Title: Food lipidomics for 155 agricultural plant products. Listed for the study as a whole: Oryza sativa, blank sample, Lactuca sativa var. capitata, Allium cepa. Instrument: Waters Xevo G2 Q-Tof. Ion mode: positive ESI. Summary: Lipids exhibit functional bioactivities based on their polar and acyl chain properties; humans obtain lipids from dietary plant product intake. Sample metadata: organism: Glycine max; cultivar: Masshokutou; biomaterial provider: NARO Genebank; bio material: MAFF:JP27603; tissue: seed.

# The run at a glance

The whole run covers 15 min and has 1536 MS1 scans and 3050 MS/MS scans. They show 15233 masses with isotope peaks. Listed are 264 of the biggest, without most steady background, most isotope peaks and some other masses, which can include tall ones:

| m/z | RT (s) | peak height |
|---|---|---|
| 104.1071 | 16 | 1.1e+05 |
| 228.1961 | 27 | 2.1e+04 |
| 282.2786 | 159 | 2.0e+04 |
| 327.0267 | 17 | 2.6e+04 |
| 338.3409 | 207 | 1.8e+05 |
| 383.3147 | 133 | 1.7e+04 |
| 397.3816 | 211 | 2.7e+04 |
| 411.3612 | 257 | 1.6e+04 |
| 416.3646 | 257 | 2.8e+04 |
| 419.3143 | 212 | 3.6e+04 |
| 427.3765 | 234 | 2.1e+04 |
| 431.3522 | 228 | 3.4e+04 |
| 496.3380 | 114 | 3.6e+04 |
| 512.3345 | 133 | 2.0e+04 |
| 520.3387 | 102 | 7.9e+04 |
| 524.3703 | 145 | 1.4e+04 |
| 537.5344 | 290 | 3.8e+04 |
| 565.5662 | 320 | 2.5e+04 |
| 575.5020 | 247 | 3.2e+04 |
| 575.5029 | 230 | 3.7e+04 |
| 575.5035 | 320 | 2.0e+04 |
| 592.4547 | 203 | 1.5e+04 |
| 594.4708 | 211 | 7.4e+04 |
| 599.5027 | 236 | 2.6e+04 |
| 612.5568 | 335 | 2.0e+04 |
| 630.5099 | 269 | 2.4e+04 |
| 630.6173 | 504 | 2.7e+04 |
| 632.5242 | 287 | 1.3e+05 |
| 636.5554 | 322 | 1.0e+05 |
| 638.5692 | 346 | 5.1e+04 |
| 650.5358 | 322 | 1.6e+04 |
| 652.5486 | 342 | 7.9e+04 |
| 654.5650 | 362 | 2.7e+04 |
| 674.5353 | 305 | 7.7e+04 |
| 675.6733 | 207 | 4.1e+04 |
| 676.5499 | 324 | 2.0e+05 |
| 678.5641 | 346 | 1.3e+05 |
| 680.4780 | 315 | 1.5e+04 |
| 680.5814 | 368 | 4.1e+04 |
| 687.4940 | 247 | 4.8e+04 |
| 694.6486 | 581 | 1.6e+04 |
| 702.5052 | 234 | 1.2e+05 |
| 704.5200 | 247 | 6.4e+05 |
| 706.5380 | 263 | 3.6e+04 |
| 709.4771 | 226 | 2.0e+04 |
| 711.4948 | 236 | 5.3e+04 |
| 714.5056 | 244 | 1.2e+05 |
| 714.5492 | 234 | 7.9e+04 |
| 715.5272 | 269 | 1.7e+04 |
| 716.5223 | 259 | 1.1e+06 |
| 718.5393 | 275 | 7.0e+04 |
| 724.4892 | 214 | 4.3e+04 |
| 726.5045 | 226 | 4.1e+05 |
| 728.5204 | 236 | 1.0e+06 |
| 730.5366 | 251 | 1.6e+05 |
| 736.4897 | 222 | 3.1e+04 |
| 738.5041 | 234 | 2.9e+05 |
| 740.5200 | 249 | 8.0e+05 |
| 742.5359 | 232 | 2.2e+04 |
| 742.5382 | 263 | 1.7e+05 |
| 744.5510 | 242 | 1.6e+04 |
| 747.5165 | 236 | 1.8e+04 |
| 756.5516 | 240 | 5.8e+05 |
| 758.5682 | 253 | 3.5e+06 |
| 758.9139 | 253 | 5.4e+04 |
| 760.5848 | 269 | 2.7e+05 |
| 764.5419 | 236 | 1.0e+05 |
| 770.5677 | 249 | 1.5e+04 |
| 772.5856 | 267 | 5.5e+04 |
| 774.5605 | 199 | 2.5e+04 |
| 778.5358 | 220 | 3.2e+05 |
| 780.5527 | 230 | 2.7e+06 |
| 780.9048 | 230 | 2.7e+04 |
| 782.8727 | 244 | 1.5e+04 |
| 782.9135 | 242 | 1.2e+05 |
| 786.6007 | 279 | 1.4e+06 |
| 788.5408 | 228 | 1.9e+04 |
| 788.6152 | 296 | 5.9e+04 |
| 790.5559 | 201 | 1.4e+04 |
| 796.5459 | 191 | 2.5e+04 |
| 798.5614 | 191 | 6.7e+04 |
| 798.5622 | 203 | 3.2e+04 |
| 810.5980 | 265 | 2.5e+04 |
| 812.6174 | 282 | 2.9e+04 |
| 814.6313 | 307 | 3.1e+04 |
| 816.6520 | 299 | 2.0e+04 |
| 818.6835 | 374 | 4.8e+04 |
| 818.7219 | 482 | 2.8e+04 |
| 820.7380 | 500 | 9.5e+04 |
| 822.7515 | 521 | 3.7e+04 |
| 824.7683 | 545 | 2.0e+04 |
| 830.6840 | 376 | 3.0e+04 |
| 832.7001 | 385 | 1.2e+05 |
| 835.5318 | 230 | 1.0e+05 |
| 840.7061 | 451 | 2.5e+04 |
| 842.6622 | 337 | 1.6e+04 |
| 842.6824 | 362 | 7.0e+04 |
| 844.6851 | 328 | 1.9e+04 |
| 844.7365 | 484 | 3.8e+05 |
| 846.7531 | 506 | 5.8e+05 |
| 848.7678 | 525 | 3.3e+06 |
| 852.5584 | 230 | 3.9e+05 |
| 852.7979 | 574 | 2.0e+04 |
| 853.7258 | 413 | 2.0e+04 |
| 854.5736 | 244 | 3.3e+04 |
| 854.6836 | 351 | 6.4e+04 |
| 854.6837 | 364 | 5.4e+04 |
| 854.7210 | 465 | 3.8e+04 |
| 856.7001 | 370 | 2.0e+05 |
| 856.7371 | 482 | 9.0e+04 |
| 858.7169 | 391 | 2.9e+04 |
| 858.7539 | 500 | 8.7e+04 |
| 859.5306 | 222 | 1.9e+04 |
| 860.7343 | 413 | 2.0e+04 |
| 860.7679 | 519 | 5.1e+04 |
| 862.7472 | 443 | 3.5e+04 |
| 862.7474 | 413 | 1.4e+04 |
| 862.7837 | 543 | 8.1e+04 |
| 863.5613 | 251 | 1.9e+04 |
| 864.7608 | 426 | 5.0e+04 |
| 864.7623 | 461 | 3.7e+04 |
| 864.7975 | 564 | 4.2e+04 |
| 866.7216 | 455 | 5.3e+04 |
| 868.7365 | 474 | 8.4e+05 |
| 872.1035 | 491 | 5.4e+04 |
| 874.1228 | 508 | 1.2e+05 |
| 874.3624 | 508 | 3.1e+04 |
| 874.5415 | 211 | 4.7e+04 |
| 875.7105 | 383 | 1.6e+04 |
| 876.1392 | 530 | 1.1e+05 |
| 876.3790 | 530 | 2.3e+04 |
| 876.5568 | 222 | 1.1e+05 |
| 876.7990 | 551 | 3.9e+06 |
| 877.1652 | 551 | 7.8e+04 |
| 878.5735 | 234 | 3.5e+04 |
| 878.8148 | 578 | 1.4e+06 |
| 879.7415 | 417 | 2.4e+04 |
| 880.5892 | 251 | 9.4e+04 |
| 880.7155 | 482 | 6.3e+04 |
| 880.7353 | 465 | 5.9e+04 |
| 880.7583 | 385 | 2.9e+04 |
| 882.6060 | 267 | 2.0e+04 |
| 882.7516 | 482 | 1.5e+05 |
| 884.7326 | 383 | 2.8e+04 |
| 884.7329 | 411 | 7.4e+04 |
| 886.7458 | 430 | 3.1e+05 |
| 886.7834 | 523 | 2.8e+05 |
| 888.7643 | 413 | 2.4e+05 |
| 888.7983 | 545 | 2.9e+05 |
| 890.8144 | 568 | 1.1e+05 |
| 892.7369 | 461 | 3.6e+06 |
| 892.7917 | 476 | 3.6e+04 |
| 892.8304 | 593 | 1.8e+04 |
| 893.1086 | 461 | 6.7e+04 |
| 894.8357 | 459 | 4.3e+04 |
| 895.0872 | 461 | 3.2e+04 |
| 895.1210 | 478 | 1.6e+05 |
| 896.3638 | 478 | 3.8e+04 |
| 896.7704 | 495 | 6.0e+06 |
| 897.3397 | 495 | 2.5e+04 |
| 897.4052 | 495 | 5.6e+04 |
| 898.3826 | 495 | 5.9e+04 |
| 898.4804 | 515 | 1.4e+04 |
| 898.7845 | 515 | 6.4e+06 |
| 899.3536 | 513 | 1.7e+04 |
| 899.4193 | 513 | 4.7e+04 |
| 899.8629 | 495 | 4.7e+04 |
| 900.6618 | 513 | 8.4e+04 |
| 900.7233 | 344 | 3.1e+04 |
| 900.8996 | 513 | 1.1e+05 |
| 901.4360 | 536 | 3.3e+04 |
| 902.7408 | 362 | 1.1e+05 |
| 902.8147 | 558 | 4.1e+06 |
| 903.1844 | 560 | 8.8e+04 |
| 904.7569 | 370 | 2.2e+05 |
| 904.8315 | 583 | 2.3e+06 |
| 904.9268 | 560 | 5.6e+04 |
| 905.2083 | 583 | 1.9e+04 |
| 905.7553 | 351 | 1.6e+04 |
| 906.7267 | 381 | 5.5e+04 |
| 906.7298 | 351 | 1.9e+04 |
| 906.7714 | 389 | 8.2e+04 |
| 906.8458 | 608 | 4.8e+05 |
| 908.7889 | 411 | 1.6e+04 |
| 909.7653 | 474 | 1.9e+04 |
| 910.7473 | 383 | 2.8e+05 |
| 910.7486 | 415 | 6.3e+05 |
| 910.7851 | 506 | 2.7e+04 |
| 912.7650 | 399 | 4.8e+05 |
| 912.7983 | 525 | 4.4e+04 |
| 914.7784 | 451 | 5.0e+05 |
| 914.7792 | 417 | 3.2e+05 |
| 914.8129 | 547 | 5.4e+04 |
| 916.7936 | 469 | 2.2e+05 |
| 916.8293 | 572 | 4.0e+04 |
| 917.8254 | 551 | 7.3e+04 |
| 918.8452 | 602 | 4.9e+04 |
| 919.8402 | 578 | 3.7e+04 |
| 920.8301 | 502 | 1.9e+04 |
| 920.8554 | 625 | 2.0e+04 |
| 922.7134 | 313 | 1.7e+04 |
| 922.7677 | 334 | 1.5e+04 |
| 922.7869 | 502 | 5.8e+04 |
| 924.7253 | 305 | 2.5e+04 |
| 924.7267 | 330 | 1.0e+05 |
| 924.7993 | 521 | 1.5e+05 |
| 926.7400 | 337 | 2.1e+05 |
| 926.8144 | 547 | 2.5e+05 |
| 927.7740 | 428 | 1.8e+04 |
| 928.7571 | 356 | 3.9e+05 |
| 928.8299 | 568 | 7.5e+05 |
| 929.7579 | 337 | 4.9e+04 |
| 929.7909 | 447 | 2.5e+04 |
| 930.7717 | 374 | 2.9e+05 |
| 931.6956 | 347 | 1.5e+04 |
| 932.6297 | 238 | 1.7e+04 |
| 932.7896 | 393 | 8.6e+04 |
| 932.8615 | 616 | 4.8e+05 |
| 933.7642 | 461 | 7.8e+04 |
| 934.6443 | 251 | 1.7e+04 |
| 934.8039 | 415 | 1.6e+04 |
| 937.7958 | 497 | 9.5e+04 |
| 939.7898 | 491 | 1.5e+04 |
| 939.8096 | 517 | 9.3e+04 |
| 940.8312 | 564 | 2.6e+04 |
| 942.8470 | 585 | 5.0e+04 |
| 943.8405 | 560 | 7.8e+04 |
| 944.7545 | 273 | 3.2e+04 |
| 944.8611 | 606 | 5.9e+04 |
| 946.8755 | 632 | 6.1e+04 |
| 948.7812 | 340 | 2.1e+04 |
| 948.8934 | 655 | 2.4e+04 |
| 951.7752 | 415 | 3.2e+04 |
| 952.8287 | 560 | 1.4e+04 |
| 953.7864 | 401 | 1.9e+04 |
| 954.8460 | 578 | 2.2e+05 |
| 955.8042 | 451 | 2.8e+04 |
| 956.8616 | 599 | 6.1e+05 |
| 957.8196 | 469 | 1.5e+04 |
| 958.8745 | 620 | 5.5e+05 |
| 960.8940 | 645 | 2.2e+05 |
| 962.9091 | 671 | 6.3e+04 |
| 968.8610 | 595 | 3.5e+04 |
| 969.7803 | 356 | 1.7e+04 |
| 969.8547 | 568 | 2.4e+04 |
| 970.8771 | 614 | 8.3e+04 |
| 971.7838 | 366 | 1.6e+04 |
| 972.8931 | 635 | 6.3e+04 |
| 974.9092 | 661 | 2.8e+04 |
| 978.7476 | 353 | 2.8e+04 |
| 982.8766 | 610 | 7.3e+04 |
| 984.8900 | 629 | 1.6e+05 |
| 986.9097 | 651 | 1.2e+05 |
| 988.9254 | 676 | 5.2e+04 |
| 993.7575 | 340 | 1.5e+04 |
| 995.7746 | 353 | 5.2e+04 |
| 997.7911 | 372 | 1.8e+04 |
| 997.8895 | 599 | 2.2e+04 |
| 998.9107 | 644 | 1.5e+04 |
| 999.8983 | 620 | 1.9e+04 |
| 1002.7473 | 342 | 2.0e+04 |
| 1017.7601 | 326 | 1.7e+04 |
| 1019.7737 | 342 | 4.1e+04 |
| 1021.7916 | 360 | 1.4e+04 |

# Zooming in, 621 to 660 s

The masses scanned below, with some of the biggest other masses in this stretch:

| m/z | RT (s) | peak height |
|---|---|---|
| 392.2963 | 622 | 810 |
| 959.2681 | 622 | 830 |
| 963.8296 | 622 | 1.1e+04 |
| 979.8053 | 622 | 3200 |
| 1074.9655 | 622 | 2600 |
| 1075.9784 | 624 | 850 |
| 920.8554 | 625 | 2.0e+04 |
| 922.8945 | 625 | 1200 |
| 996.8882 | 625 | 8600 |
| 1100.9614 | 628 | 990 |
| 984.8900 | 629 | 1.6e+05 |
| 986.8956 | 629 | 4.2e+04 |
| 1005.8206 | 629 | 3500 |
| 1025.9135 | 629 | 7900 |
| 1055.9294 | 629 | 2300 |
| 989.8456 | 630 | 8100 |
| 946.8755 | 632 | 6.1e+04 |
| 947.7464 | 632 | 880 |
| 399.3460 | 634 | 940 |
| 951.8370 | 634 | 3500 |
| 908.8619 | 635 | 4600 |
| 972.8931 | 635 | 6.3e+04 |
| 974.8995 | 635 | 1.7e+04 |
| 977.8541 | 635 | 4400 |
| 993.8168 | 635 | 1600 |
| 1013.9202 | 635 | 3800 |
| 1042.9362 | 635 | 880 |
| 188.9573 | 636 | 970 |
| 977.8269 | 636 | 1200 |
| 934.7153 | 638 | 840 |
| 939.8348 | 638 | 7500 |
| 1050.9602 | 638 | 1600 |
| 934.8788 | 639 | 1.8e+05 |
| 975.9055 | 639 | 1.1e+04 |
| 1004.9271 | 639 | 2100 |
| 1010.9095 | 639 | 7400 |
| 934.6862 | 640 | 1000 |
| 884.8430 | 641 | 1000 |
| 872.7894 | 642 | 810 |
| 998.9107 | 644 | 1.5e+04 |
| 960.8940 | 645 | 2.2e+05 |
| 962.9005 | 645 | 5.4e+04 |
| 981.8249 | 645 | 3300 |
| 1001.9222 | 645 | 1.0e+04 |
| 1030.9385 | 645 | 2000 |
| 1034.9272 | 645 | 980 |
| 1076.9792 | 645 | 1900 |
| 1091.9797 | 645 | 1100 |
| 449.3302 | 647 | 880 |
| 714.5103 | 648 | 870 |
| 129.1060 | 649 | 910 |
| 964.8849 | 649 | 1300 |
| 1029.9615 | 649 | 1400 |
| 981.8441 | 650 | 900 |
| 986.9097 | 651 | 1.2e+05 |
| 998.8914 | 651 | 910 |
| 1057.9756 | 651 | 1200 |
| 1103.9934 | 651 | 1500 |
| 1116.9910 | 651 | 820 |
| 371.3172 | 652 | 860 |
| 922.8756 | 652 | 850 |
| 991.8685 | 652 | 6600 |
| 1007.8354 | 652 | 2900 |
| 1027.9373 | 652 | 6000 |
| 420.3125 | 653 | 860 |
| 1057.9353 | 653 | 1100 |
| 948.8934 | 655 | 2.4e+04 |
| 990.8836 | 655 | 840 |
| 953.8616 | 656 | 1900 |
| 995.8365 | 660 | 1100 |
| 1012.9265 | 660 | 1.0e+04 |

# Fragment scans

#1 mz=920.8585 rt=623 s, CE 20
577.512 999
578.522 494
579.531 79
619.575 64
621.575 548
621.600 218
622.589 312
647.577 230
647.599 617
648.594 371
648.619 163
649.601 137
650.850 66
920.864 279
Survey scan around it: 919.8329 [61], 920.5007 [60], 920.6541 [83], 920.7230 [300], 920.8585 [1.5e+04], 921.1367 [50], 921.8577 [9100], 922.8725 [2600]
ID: Ion formula C58H114NO6+; adduct and structure open. A better scan would help confirm this.

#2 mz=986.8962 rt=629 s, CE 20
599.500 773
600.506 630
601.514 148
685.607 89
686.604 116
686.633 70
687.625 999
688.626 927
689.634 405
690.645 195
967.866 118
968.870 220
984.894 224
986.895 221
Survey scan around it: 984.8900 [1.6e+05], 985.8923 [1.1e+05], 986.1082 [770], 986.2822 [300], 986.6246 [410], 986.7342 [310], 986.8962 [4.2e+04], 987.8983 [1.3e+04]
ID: Ion formula C63H118NO6+; adduct and structure open. Likely class: Glycerolipids. What was isolated is the M+2 isotope of that ion.

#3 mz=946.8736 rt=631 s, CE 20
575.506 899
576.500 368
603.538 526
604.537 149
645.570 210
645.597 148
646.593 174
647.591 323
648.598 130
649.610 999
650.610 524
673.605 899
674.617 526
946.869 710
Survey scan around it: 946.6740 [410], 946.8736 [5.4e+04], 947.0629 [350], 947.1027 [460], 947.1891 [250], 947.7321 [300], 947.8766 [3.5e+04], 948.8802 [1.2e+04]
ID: Precursor ion composition C60H116NO6+; no structure assigned.
Fragment ions:
  m/z 946.869 C60H116NO6+ precursor
  m/z 674.617 C44H82O4+•
  m/z 650.610 C41H80NO4+
  m/z 649.610 C42H81O4+
  m/z 646.593 C42H78O4+•
  m/z 645.570 C41H75NO4+•
  m/z 603.538 C39H71O4+
  m/z 576.500 C36H66NO4+
  m/z 575.506 C37H67O4+

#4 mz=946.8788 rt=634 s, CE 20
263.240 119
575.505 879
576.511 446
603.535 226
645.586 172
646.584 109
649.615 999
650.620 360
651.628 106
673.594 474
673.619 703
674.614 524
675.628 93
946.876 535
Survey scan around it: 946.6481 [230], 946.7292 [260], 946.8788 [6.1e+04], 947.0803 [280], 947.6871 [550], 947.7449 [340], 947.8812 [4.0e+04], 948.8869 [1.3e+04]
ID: Ion formula C60H116NO6+; adduct and structure open. Likely class: Glycerolipids.
Fragment ions:
  m/z 946.876 C60H116NO6+ precursor
  m/z 675.628 C44H83O4+
  m/z 651.628 C42H83O4+
  m/z 649.615 C42H81O4+
  m/z 603.535 C39H71O4+
  m/z 576.511 C37H68O4+•
  m/z 575.505 C37H67O4+

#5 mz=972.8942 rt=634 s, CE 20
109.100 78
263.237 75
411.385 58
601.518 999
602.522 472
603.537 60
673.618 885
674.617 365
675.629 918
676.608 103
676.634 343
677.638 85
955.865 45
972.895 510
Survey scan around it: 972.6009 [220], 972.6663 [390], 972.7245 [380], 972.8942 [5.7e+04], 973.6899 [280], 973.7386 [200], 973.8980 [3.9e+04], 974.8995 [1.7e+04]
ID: Ion formula C62H118NO6+; adduct and structure open. Likely class: Glycerolipids.
Fragment ions:
  m/z 972.895 C62H118NO6+ precursor
  m/z 955.865 C62H115O6+
  m/z 675.629 C44H83O4+
  m/z 603.537 C39H71O4+
  m/z 601.518 C39H69O4+
  m/z 411.385 C26H51O3+
  m/z 263.237 C18H31O+
  m/z 109.100 C8H13+

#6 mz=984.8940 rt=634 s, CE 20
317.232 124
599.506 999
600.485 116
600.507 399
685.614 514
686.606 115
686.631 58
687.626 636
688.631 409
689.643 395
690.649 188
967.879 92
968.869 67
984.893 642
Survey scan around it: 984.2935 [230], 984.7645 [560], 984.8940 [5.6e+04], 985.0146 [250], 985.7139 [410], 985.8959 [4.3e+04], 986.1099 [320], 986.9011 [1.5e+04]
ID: triacylglycerol; TG 60:4; C63H114O6; [M+NH4]+.
Fragment ions:
  m/z 984.893 C63H118NO6+ precursor
  m/z 968.869 C62H114NO6+
  m/z 689.643 C45H85O4+
  m/z 687.626 C45H83O4+
  m/z 686.631 C41H84NO6+
  m/z 686.606 C44H80NO4+
  m/z 685.614 C45H81O4+
  m/z 599.506 C39H67O4+
  m/z 317.232 C17H33O5+

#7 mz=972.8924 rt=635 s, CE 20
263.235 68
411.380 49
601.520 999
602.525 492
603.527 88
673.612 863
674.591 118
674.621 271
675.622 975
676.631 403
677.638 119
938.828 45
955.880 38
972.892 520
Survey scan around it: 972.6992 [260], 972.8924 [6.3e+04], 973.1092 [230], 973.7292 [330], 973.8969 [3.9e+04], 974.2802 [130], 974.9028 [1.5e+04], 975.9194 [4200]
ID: Tentative composition C62H118NO6+.
Fragment ions:
  m/z 972.892 C62H118NO6+ precursor
  m/z 674.621 C44H82O4+•
  m/z 673.612 C44H81O4+
  m/z 601.520 C39H69O4+

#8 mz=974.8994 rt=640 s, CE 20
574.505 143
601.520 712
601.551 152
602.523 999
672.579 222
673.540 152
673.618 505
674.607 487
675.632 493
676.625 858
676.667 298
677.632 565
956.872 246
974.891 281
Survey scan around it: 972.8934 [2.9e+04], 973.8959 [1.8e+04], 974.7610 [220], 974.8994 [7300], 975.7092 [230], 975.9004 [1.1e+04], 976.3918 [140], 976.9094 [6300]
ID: Ion formula C62H118NO6+; adduct and structure open. Likely class: Glycerolipids. What was isolated is the M+2 isotope of that ion.

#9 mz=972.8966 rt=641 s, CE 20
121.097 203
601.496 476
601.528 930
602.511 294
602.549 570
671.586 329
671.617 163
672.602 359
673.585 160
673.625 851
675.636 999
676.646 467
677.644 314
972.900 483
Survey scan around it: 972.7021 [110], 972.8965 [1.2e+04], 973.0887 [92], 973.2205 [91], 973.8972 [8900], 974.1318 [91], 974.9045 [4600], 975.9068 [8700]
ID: Ion formula C62H118NO6+; adduct and structure open. Likely class: Glycerolipids.
Fragment ions:
  m/z 972.900 C62H118NO6+ precursor
  m/z 677.644 C44H85O4+
  m/z 672.602 C44H80O4+•
  m/z 671.617 C41H83O6+
  m/z 671.586 C43H77NO4+•
  m/z 602.549 C39H72NO3+
  m/z 602.511 C38H68NO4+

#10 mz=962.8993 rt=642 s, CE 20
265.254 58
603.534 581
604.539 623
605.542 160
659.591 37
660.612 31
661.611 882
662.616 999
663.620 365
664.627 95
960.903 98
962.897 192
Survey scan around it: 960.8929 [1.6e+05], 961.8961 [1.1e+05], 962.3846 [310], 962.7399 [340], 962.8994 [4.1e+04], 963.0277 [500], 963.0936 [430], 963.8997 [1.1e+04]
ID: Ion formula C61H118NO6+; adduct and structure open. What was isolated is the M+2 isotope of that ion.

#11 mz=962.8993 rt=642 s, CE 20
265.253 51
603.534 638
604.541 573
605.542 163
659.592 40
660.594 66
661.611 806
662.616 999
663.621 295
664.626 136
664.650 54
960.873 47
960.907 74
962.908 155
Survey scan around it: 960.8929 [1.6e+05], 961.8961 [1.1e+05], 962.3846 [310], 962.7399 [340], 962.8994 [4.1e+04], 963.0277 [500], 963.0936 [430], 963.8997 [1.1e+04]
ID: Ion formula C61H118NO6+; adduct and structure open. Likely class: Glycerolipids. What was isolated is the M+2 isotope of that ion.

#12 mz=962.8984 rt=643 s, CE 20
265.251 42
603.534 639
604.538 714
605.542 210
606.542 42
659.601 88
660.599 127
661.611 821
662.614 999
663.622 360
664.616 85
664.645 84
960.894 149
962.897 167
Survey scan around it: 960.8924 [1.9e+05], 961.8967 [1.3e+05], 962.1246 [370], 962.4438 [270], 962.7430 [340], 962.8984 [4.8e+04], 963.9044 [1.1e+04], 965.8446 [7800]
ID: Ion formula C61H118NO6+; adduct and structure open. What was isolated is the M+2 isotope of that ion.

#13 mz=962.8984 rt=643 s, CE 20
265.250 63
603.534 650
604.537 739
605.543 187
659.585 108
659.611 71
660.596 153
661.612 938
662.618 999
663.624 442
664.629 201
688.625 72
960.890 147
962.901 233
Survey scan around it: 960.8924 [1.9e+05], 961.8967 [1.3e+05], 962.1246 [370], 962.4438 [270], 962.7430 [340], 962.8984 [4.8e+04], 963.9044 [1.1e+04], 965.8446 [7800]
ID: Tentative composition C61H118NO6+.

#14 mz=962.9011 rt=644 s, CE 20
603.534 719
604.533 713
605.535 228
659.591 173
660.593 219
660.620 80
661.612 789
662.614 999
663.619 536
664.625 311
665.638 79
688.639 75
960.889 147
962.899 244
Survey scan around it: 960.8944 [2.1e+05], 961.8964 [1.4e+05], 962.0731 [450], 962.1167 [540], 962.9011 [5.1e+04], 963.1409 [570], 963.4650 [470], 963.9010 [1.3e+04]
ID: Ion formula C61H118NO6+; adduct and structure open. Likely class: Glycerolipids. What was isolated is the M+2 isotope of that ion.

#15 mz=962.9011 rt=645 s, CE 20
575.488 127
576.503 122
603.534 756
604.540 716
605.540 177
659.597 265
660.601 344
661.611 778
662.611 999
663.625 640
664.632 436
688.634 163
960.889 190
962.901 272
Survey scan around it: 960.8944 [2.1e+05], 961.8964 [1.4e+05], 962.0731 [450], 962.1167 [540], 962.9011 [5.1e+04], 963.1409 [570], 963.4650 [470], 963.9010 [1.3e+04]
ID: Ion formula C61H118NO6+; adduct and structure open. Likely class: Glycerolipids. What was isolated is the M+2 isotope of that ion.

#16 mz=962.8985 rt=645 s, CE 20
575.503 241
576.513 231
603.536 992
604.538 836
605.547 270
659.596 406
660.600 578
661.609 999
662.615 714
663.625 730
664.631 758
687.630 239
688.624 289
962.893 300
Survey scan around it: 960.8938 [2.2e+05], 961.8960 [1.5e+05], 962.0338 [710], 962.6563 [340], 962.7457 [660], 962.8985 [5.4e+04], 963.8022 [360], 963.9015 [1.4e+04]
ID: Ion formula C61H118NO6+; adduct and structure open. Likely class: Glycerolipids. What was isolated is the M+2 isotope of that ion.

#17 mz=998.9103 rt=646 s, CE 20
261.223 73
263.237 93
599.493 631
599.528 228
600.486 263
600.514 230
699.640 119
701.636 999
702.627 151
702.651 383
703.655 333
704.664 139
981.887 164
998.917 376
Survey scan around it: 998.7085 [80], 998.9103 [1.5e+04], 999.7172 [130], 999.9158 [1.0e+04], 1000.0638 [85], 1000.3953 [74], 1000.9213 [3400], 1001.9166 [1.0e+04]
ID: Ion formula C64H120NO6+; adduct and structure open. Likely class: Glycerolipids.
Fragment ions:
  m/z 998.917 C64H120NO6+ precursor
  m/z 981.887 C64H117O6+
  m/z 702.651 C46H86O4+•
  m/z 600.514 C39H68O4+•
  m/z 599.493 C38H65NO4+•
  m/z 263.237 C18H31O+
  m/z 261.223 C18H29O+

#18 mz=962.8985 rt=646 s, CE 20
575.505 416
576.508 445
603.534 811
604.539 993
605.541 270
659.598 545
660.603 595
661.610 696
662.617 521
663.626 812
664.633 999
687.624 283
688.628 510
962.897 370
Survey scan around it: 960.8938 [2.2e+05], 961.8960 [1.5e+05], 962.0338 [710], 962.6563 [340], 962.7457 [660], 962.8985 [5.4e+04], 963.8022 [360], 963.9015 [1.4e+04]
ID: Ion formula C61H118NO6+; adduct and structure open. Likely class: Glycerolipids. What was isolated is the M+2 isotope of that ion.

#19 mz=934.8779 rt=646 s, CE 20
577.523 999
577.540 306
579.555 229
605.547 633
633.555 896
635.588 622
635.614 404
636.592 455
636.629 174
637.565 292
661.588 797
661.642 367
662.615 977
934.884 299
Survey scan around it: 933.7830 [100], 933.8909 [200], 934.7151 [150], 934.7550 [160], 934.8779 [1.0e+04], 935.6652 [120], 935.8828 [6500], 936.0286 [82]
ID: Ion formula C59H116NO6+; adduct and structure open. A better scan would help confirm this.

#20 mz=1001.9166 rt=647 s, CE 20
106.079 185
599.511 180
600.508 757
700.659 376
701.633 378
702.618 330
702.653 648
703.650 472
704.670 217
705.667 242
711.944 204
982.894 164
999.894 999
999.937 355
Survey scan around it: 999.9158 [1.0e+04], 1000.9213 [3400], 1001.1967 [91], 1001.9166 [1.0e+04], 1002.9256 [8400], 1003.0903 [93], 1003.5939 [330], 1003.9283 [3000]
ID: Tentative composition C63H121N2O6+. Another ion of the same compound would help confirm this.
Fragment ions:
  m/z 703.650 C45H85NO4+•
  m/z 702.653 C46H86O4+•
  m/z 702.618 C45H82O5+•
  m/z 701.633 C45H83NO4+•
  m/z 700.659 C46H86NO3+
  m/z 106.079 C8H10+•

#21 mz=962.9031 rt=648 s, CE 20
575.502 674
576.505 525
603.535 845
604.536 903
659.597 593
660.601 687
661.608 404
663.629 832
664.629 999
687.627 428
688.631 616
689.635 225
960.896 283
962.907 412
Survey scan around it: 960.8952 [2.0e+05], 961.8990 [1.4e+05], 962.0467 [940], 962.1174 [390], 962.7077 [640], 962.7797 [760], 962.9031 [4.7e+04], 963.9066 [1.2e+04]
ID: Ion formula C61H118NO6+; adduct and structure open. What was isolated is the M+2 isotope of that ion.

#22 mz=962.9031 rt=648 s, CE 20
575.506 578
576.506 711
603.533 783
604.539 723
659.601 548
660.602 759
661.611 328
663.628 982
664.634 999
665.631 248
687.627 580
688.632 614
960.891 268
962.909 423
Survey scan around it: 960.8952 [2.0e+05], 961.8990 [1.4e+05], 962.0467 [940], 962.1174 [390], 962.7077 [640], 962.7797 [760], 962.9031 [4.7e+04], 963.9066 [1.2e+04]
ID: Tentative composition C61H118NO6+.

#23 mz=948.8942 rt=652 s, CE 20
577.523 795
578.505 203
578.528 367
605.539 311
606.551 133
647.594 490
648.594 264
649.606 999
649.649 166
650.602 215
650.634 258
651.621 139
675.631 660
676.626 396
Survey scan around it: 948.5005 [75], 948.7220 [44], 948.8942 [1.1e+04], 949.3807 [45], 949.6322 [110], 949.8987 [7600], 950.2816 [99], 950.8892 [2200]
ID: Ion formula C60H118NO6+; adduct and structure open. A better scan would help confirm this.

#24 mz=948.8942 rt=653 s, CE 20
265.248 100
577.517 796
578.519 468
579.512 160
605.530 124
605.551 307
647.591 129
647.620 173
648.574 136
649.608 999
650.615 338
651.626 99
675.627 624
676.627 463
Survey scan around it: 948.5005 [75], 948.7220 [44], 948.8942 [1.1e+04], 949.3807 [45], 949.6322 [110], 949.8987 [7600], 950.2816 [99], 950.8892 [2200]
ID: Ion formula C60H118NO6+; adduct and structure open. A better scan would help confirm this.

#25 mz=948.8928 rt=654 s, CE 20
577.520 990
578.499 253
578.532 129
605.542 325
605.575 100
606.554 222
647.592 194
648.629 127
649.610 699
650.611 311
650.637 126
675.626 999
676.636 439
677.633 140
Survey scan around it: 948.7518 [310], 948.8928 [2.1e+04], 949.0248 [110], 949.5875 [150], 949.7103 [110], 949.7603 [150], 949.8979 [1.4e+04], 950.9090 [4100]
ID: Ion formula C60H118NO6+; adduct and structure open. Likely class: Glycerolipids.
Fragment ions:
  m/z 675.626 C44H83O4+
  m/z 649.610 C42H81O4+
  m/z 648.629 C42H82NO3+
  m/z 577.520 C37H69O4+

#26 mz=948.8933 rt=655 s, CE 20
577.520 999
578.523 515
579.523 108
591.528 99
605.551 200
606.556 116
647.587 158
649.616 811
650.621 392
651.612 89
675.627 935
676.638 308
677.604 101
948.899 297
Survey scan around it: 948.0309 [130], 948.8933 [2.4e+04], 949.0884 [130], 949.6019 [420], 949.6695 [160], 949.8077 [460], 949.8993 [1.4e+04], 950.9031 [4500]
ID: Lipid: TG 57:1 (C60H114O6, [M+NH4]+). Only the total of carbons and double bonds is known.
Fragment ions:
  m/z 948.899 C60H118NO6+ precursor
  m/z 677.604 C43H81O5+
  m/z 675.627 C44H83O4+
  m/z 649.616 C42H81O4+
  m/z 647.587 C41H77NO4+•
  m/z 605.551 C39H73O4+
  m/z 577.520 C37H69O4+

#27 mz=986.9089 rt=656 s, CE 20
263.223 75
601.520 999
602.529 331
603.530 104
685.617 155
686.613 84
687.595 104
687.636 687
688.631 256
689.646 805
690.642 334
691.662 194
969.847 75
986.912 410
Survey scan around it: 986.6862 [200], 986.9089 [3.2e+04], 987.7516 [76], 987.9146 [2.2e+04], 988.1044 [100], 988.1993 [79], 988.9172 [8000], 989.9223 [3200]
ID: Ion formula C63H120NO6+; adduct and structure open. Likely class: Glycerolipids.
Fragment ions:
  m/z 986.912 C63H120NO6+ precursor
  m/z 691.662 C45H87O4+
  m/z 690.642 C44H84NO4+
  m/z 689.646 C45H85O4+
  m/z 687.595 C44H79O5+
  m/z 685.617 C45H81O4+
  m/z 602.529 C39H70O4+•
  m/z 601.520 C39H69O4+
  m/z 263.223 C14H31O4+

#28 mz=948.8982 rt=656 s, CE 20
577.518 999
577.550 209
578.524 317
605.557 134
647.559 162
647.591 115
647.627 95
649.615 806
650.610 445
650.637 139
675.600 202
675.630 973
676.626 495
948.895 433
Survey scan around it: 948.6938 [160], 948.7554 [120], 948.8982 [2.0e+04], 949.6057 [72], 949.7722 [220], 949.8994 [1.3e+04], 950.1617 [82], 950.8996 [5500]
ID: Ion formula C60H118NO6+; adduct and structure open. Likely class: Glycerolipids.
Fragment ions:
  m/z 948.895 C60H118NO6+ precursor
  m/z 676.626 C43H82NO4+
  m/z 675.630 C44H83O4+
  m/z 650.610 C41H80NO4+
  m/z 649.615 C42H81O4+
  m/z 577.518 C37H69O4+

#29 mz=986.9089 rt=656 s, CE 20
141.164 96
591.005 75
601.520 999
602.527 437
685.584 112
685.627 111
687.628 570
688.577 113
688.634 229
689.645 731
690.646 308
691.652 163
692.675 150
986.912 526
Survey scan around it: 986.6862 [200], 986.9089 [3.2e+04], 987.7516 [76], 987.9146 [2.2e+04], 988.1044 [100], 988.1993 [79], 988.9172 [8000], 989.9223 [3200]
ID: [M+NH4]+ of TG 60:3, C63H116O6 (rule-based lipid annotation).
Fragment ions:
  m/z 986.912 C63H120NO6+ precursor
  m/z 689.645 C45H85O4+
  m/z 687.628 C45H83O4+
  m/z 602.527 C39H70O4+•
  m/z 601.520 C39H69O4+
  m/z 141.164 C10H21+

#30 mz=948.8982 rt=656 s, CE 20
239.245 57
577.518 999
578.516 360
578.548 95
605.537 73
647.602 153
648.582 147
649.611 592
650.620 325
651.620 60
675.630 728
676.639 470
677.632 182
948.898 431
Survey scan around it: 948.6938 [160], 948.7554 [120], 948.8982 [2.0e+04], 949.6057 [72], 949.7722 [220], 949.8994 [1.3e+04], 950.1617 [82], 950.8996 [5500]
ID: Ion formula C60H118NO6+; adduct and structure open. Likely class: Glycerolipids.
Fragment ions:
  m/z 948.898 C60H118NO6+ precursor
  m/z 675.630 C44H83O4+
  m/z 649.611 C42H81O4+
  m/z 578.548 C37H72NO3+
  m/z 578.516 C36H68NO4+
  m/z 577.518 C37H69O4+

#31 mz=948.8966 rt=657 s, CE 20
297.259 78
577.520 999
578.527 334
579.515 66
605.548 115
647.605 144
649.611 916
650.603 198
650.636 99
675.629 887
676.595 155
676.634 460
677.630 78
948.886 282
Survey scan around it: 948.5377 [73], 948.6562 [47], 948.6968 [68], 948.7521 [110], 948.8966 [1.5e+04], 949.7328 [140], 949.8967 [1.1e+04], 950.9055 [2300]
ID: Level 3: TG 57:1 | C60H114O6 | [M+NH4]+.
Fragment ions:
  m/z 948.886 C60H118NO6+ precursor
  m/z 675.629 C44H83O4+
  m/z 649.611 C42H81O4+
  m/z 605.548 C39H73O4+
  m/z 577.520 C37H69O4+
  m/z 297.259 C22H33+

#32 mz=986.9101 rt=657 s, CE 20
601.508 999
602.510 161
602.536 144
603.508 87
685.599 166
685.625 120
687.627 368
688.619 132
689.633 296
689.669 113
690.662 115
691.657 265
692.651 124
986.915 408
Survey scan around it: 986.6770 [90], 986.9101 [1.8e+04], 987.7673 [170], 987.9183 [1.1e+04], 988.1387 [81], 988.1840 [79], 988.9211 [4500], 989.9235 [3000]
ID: Ion formula C63H120NO6+; adduct and structure open. Likely class: Glycerolipids.
Fragment ions:
  m/z 986.915 C63H120NO6+ precursor
  m/z 692.651 C44H86NO4+
  m/z 691.657 C45H87O4+
  m/z 689.633 C44H83NO4+•
  m/z 687.627 C45H83O4+
  m/z 685.599 C44H79NO4+•
  m/z 602.536 C35H72NO6+
  m/z 601.508 C38H67NO4+•

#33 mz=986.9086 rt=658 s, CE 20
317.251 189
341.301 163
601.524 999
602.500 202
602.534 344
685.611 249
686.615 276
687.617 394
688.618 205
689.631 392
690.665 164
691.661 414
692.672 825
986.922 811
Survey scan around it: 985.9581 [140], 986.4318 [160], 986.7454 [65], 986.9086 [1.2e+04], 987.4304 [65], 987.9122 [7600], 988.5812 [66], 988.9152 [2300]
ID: Ion formula C63H120NO6+; adduct and structure open. Likely class: Glycerolipids.
Fragment ions:
  m/z 986.922 C63H120NO6+ precursor
  m/z 691.661 C45H87O4+
  m/z 689.631 C44H83NO4+•
  m/z 687.617 C44H81NO4+•
  m/z 685.611 C45H81O4+
  m/z 602.534 C35H72NO6+

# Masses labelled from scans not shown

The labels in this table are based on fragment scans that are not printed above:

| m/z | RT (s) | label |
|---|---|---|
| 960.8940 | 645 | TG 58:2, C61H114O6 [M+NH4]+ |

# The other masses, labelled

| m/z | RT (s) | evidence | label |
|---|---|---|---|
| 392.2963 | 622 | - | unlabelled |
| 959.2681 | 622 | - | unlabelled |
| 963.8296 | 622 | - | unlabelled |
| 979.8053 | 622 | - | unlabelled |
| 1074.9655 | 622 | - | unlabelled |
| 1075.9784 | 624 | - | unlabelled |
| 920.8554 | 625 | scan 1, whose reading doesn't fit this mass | unlabelled |
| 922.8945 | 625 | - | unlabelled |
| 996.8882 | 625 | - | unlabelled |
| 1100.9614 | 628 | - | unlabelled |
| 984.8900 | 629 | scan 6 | TG 60:4, C63H114O6 [M+NH4]+ |
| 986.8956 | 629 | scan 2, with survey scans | probably an isotope peak of 984.8900 |
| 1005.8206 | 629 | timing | probably [M+K]+ of the molecule that gives 984.8900 (TG 60:4) |
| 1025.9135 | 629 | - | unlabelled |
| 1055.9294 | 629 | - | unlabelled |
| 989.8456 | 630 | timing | probably [M+Na]+ of the molecule that gives 984.8900 (TG 60:4) |
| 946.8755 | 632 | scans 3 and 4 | C60H116NO6+ |
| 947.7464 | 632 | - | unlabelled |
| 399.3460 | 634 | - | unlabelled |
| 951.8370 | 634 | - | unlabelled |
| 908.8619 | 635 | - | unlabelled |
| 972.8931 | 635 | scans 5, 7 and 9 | C62H118NO6+, which with 977.8541 and 993.8168 fits [M+NH4]+ of C62H114O6 |
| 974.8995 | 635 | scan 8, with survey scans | probably an isotope peak of 972.8931 |
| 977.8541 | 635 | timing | probably [M+Na]+ of the molecule that gives 972.8931 (C62H114O6) |
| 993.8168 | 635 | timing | probably [M+K]+ of the molecule that gives 972.8931 (C62H114O6) |
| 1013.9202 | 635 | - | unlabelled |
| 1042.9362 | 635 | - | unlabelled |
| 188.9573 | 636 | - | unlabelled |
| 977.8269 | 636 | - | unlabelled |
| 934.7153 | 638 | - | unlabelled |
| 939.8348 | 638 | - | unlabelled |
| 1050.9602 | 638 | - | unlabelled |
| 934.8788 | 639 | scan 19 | probably C59H116NO6+ |
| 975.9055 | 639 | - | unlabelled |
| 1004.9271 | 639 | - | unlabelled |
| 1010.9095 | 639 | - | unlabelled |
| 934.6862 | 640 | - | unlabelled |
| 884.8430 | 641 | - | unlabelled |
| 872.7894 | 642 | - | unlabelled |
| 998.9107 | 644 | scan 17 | C64H120NO6+ |
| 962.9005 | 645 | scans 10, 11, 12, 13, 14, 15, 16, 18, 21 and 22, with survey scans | probably an isotope peak of 960.8940 |
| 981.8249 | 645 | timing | probably [M+K]+ of the molecule that gives 960.8940 (TG 58:2) |
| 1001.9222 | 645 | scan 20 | tentatively C63H121N2O6+ |
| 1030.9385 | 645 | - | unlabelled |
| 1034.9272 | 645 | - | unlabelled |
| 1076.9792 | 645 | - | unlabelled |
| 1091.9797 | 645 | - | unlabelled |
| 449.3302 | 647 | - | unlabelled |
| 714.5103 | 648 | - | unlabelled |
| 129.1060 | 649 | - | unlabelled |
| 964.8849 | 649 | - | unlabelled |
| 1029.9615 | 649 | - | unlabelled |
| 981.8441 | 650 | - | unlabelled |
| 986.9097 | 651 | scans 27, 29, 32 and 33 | TG 60:3, C63H116O6 [M+NH4]+ |
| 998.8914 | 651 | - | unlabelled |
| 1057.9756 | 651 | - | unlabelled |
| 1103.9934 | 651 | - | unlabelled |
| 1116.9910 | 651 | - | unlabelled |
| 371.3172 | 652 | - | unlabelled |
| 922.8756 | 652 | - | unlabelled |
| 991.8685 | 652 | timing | probably [M+Na]+ of the molecule that gives 986.9097 (TG 60:3) |
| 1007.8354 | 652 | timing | probably [M+K]+ of the molecule that gives 986.9097 (TG 60:3) |
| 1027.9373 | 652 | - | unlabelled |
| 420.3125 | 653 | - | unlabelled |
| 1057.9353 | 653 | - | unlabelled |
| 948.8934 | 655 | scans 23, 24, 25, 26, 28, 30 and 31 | TG 57:1, C60H114O6 [M+NH4]+ |
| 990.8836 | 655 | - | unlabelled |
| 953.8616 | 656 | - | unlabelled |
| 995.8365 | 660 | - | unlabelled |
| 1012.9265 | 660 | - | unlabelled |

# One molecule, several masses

- At 629 s, 3 masses probably come from one molecule, TG 60:4 (C63H114O6): 984.8900 [M+NH4]+, 989.8456 [M+Na]+ and 1005.8206 [M+K]+.
- At 635 s, 3 masses probably come from one molecule, C62H114O6: 972.8931 [M+NH4]+, 977.8541 [M+Na]+ and 993.8168 [M+K]+.
- At 645 s, 2 masses probably come from one molecule, TG 58:2 (C61H114O6): 960.8940 [M+NH4]+ and 981.8249 [M+K]+.
- At 651 s, 3 masses probably come from one molecule, TG 60:3 (C63H116O6): 986.9097 [M+NH4]+, 991.8685 [M+Na]+ and 1007.8354 [M+K]+.